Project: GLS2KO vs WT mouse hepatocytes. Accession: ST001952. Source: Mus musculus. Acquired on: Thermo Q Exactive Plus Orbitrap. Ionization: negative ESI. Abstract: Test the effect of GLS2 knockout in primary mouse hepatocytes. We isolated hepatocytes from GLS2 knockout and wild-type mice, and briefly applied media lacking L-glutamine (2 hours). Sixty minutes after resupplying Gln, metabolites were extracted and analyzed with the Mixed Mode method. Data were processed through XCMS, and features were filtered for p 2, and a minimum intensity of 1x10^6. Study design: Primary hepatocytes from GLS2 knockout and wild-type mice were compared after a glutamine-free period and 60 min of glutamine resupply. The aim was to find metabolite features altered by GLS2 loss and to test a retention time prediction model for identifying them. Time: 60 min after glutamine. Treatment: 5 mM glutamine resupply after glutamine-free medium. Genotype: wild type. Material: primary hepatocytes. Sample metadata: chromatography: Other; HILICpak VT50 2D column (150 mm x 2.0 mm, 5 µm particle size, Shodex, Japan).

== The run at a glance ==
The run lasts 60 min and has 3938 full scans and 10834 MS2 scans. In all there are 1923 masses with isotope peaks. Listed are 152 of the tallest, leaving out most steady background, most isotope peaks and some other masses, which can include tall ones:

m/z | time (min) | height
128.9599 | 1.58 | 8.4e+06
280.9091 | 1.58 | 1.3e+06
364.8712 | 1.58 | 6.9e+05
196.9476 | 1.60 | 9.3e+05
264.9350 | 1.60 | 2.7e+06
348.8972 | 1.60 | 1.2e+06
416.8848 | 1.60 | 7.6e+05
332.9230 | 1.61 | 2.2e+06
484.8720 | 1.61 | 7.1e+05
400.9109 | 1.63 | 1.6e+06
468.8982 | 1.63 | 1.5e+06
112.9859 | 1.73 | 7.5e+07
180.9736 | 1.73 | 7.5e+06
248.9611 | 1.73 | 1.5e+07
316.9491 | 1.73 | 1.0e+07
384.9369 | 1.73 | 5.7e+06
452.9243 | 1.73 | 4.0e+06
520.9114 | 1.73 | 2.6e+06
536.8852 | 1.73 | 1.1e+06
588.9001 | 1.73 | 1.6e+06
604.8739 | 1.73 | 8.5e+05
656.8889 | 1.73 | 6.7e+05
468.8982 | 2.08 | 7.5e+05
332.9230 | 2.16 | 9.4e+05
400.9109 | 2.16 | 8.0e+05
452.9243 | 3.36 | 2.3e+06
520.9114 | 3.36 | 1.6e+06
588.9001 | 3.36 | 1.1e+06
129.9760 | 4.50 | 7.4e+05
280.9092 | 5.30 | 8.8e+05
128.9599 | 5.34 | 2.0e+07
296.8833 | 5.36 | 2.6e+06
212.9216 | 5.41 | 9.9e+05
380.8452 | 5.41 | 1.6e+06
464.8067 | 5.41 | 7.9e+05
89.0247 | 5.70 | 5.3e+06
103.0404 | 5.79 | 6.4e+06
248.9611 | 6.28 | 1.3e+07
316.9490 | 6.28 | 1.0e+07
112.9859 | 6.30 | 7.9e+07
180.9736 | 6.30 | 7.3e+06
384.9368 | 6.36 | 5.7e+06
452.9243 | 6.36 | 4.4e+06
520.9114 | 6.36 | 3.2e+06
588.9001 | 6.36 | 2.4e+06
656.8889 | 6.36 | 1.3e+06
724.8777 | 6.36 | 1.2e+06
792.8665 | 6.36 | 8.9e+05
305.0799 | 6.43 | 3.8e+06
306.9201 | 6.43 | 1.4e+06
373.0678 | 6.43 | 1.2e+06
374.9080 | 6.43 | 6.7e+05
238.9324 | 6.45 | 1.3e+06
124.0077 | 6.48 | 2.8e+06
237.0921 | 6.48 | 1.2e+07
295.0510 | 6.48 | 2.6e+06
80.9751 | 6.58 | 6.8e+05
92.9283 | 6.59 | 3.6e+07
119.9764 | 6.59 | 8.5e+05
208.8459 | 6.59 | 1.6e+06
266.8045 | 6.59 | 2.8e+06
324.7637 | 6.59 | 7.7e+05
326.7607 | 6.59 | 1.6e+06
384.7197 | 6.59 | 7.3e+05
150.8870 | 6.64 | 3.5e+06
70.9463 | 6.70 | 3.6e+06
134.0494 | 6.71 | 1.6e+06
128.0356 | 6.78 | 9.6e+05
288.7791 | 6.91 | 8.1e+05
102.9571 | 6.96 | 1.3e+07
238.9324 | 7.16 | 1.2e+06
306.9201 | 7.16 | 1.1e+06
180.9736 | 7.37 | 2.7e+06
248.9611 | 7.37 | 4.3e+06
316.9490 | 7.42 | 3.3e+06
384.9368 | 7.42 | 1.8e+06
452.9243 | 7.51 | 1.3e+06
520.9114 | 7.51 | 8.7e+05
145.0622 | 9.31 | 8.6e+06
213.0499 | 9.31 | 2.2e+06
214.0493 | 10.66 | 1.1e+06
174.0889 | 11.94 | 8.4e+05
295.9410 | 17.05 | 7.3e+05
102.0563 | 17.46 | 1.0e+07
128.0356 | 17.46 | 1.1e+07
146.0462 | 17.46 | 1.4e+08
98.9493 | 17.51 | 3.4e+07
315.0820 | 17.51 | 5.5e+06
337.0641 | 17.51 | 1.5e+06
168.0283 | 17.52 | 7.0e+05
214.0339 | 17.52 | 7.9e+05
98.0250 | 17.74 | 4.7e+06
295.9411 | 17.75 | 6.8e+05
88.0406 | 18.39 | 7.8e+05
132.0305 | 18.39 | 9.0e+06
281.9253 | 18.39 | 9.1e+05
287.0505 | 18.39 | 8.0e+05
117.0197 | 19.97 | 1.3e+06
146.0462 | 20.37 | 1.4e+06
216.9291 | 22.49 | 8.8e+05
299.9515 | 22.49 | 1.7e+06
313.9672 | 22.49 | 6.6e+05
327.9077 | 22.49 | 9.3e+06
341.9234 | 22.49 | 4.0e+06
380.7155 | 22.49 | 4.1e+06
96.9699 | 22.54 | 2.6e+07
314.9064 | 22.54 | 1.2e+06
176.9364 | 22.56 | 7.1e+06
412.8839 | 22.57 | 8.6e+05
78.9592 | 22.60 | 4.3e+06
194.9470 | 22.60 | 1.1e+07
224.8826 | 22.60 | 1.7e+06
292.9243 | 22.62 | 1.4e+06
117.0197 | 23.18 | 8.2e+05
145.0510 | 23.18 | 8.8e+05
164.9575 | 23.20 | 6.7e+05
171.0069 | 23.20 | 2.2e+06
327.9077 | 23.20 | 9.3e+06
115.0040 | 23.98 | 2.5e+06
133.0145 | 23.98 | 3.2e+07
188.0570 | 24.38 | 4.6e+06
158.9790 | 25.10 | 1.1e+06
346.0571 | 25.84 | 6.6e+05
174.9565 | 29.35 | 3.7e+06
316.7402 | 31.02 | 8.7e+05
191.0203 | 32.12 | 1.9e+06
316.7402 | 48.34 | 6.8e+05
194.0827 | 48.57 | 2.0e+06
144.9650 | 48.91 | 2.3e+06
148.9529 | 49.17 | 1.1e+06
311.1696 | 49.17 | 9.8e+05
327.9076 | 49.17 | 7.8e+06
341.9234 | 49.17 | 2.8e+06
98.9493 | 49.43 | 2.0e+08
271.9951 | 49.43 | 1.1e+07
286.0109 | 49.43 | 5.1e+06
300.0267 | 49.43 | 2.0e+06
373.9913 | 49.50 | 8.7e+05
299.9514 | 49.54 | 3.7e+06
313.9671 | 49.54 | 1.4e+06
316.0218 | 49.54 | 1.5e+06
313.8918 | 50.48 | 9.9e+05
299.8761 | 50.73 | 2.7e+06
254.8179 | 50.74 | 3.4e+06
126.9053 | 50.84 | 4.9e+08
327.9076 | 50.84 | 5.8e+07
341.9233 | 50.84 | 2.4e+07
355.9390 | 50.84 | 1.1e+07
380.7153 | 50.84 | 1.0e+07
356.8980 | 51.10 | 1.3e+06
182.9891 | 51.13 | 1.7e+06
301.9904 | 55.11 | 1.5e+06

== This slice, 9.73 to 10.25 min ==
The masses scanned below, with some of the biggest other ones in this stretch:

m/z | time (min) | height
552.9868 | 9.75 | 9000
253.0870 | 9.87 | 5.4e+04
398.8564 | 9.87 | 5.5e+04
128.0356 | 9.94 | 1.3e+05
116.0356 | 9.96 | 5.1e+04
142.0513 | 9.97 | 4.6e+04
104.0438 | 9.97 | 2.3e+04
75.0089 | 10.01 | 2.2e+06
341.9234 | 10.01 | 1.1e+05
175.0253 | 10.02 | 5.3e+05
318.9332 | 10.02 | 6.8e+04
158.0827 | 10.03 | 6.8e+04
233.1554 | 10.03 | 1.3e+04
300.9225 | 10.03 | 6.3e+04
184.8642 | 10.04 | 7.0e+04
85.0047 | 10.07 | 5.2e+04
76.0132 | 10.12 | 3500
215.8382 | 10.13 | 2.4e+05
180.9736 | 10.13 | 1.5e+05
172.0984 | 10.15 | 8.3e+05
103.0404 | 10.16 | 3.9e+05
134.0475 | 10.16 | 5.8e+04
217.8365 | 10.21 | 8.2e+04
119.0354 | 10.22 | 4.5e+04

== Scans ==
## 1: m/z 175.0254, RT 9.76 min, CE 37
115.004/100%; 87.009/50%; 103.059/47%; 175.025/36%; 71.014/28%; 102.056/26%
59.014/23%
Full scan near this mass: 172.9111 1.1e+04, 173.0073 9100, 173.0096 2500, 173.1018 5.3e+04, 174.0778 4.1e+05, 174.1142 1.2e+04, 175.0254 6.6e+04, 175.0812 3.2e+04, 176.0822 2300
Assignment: Composition C6H7O6-; not identified further.
Peaks: 59.014 C2H3O2-; 71.014 C3H3O2-; 87.009 C3H3O3- (loss of C3H4O3); 115.004 C4H3O4- (loss of C2H4O2); 175.025 C6H7O6- (precursor)

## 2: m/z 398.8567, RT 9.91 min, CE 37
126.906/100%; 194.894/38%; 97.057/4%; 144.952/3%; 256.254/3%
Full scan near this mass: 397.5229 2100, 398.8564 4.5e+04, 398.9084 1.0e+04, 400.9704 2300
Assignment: Reads as inorganic or metal-containing ion.

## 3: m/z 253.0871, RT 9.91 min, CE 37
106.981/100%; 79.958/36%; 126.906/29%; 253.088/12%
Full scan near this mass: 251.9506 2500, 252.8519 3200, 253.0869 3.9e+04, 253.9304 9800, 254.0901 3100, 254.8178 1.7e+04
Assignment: Best ion formula, uncertain: C8H17N2O5S-.
Peaks: 106.981 C2H3O3S-; 253.088 C8H17N2O5S- (precursor)

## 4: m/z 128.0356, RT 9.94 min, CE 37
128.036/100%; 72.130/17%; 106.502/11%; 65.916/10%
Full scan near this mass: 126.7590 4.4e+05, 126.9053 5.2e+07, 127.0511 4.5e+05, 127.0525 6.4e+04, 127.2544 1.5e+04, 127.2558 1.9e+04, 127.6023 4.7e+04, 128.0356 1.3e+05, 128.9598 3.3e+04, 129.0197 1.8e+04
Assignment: Composition C5H6NO3-; not identified further. A better scan would help confirm this.

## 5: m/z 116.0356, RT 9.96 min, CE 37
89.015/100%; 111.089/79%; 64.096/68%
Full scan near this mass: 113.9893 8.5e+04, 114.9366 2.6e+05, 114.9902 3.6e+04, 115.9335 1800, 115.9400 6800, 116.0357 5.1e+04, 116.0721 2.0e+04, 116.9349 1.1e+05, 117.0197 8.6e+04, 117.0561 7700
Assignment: C4H6NO3-; most likely C4H7NO3 as [M-H]-. No structure assigned. Some main peaks are unassigned, so the spectrum may be mixed.

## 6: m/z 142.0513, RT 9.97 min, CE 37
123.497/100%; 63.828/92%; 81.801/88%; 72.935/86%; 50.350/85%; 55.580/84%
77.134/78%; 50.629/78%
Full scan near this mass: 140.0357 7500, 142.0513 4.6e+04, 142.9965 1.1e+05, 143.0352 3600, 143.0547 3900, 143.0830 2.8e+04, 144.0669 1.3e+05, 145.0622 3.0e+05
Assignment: Composition C6H8NO3-; not identified further. A better scan would help confirm this. Some main peaks are unassigned, so the spectrum may be mixed.

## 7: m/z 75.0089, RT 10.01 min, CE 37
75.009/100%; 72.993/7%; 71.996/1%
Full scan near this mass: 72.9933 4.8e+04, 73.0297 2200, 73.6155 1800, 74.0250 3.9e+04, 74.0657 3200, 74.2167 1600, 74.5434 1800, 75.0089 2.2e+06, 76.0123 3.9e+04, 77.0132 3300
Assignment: Composition C2H3O3-; not identified further. Possibly formed in the source.

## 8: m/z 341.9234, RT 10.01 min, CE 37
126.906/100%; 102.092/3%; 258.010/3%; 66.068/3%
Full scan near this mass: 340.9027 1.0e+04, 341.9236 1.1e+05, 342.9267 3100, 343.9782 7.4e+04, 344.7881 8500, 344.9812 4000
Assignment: Reads as inorganic or metal-containing ion.

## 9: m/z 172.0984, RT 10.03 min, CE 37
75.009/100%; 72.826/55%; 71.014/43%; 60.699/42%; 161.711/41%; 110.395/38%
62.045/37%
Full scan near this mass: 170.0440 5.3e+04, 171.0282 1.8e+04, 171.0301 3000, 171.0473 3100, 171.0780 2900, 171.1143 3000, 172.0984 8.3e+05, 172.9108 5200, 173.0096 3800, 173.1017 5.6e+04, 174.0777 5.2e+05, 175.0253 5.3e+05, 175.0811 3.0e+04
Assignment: C8H14NO3-; most likely C8H15NO3 as [M-H]-. No structure assigned. Some main peaks are unassigned, so the spectrum may be mixed.

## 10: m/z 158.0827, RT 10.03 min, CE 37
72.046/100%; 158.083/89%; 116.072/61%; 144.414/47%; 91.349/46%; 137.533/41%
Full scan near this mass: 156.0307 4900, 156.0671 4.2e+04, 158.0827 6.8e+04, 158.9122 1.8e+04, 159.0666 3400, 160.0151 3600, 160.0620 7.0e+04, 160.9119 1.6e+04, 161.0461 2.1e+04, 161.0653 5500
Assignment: C7H12NO3-; most likely C7H13NO3 as [M-H]-. No structure assigned.
Peaks: 72.046 C3H6NO- (loss of C4H6O2); 116.072 C5H10NO2- (loss of C2H2O); 158.083 C7H12NO3- (precursor)

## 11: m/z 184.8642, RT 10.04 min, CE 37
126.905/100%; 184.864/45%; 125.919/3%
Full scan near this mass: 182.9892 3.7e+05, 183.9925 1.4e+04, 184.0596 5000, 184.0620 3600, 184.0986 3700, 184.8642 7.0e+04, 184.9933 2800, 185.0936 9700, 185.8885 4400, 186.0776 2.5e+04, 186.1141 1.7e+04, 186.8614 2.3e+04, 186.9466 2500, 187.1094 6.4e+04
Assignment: Reads as inorganic or metal-containing ion.

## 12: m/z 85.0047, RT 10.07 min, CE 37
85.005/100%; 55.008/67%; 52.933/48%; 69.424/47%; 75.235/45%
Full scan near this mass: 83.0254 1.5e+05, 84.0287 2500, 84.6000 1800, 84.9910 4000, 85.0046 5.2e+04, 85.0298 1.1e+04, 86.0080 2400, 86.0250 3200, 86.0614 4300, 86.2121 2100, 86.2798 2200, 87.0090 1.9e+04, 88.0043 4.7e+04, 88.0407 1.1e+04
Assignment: Composition C2HN2O2-; not identified further. A better scan would help confirm this. Some main peaks are unassigned, so the spectrum may be mixed.

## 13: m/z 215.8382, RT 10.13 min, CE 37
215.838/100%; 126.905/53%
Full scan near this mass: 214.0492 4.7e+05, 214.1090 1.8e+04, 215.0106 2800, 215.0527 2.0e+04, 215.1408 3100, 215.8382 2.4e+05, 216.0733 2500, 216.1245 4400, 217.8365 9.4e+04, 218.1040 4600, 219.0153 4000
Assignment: Reads as inorganic or metal-containing ion.

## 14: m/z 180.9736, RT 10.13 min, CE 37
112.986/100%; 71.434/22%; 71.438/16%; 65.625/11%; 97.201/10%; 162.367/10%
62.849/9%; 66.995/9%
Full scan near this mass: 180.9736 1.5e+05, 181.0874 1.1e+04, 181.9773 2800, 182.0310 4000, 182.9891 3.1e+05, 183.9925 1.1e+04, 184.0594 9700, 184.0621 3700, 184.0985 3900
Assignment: Probably not a sample metabolite as such: salt cluster ion, C3HO4F3Na-. A better scan would help confirm this.

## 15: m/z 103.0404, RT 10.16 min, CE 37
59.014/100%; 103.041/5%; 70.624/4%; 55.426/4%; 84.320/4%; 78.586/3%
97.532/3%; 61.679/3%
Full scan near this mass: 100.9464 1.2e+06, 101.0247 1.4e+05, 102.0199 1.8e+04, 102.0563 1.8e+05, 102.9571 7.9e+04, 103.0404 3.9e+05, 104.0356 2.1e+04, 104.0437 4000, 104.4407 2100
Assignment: Composition C4H7O3-; not identified further. A better scan would help confirm this.
Peaks: 59.014 C2H3O2- (loss of C2H4O); 103.041 C4H7O3- (precursor)

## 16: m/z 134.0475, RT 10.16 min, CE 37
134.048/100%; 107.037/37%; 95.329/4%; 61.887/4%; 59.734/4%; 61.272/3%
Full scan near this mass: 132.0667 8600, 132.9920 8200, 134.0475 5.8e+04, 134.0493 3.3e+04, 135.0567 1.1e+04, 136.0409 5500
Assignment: Composition C5H4N5-; not identified further. A better scan would help confirm this.
Peaks: 107.037 C4H3N4- (loss of HCN); 134.048 C5H4N5- (precursor)

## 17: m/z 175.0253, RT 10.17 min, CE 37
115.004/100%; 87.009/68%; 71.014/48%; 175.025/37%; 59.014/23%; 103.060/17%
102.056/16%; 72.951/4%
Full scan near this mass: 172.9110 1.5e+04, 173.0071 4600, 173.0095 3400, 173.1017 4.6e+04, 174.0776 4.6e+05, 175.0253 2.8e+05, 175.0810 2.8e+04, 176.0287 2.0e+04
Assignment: Composition C6H7O6-; not identified further.
Peaks: 59.014 C2H3O2-; 71.014 C3H3O2-; 87.009 C3H3O3- (loss of C3H4O3); 115.004 C4H3O4- (loss of C2H4O2); 175.025 C6H7O6- (precursor)

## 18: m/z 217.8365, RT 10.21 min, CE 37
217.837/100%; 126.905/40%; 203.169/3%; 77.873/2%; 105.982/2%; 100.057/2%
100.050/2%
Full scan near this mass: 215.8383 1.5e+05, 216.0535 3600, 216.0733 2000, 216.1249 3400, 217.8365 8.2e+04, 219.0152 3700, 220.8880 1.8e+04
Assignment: Reads as inorganic or metal-containing ion.

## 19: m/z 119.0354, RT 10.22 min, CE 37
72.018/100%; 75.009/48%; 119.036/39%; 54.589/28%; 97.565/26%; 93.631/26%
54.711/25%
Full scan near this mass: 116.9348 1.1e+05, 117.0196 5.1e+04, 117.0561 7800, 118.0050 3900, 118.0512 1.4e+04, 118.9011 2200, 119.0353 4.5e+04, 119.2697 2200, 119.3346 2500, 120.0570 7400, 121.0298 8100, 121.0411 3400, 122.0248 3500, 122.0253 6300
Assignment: Composition C4H7O4-; not identified further. A better scan would help confirm this. Some main peaks are unassigned, so the spectrum may be mixed.

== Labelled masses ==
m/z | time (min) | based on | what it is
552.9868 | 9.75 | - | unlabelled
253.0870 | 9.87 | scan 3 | tentatively C8H17N2O5S-
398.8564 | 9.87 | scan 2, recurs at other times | probably an inorganic or metal-containing ion (perhaps background, or a peak's tail)
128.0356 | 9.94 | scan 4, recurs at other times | probably C5H6NO3- (perhaps background, or a peak's tail)
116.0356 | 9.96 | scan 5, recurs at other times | probably C4H7NO3 [M-H]- (the spectrum may be mixed) (perhaps background, or a peak's tail)
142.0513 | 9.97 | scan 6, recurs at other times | probably C6H8NO3- (the spectrum may be mixed) (perhaps background, or a peak's tail)
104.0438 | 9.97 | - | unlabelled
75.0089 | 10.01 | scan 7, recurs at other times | probably C2H3O3- (perhaps background, or a peak's tail)
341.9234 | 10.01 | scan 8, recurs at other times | probably an inorganic or metal-containing ion (perhaps background, or a peak's tail)
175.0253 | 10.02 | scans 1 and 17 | C6H7O6-
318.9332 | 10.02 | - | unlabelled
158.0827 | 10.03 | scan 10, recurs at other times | probably C7H13NO3 [M-H]- (perhaps background, or a peak's tail)
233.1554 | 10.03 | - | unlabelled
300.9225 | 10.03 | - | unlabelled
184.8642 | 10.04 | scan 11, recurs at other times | probably an inorganic or metal-containing ion (perhaps background, or a peak's tail)
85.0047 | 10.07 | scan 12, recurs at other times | probably C2HN2O2- (the spectrum may be mixed) (perhaps background, or a peak's tail)
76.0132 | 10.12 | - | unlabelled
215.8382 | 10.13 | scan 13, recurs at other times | probably an inorganic or metal-containing ion (perhaps background, or a peak's tail)
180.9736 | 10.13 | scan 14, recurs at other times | probably a salt cluster ion (perhaps background, or a peak's tail)
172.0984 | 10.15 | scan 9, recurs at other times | probably C8H15NO3 [M-H]- (the spectrum may be mixed) (perhaps background, or a peak's tail)
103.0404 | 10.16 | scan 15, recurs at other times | probably C4H7O3- (perhaps background, or a peak's tail)
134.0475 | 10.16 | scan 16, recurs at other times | probably C5H4N5- (perhaps background, or a peak's tail)
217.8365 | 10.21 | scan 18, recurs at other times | probably an inorganic or metal-containing ion (perhaps background, or a peak's tail)
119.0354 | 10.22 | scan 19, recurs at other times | probably C4H7O4- (the spectrum may be mixed) (perhaps background, or a peak's tail)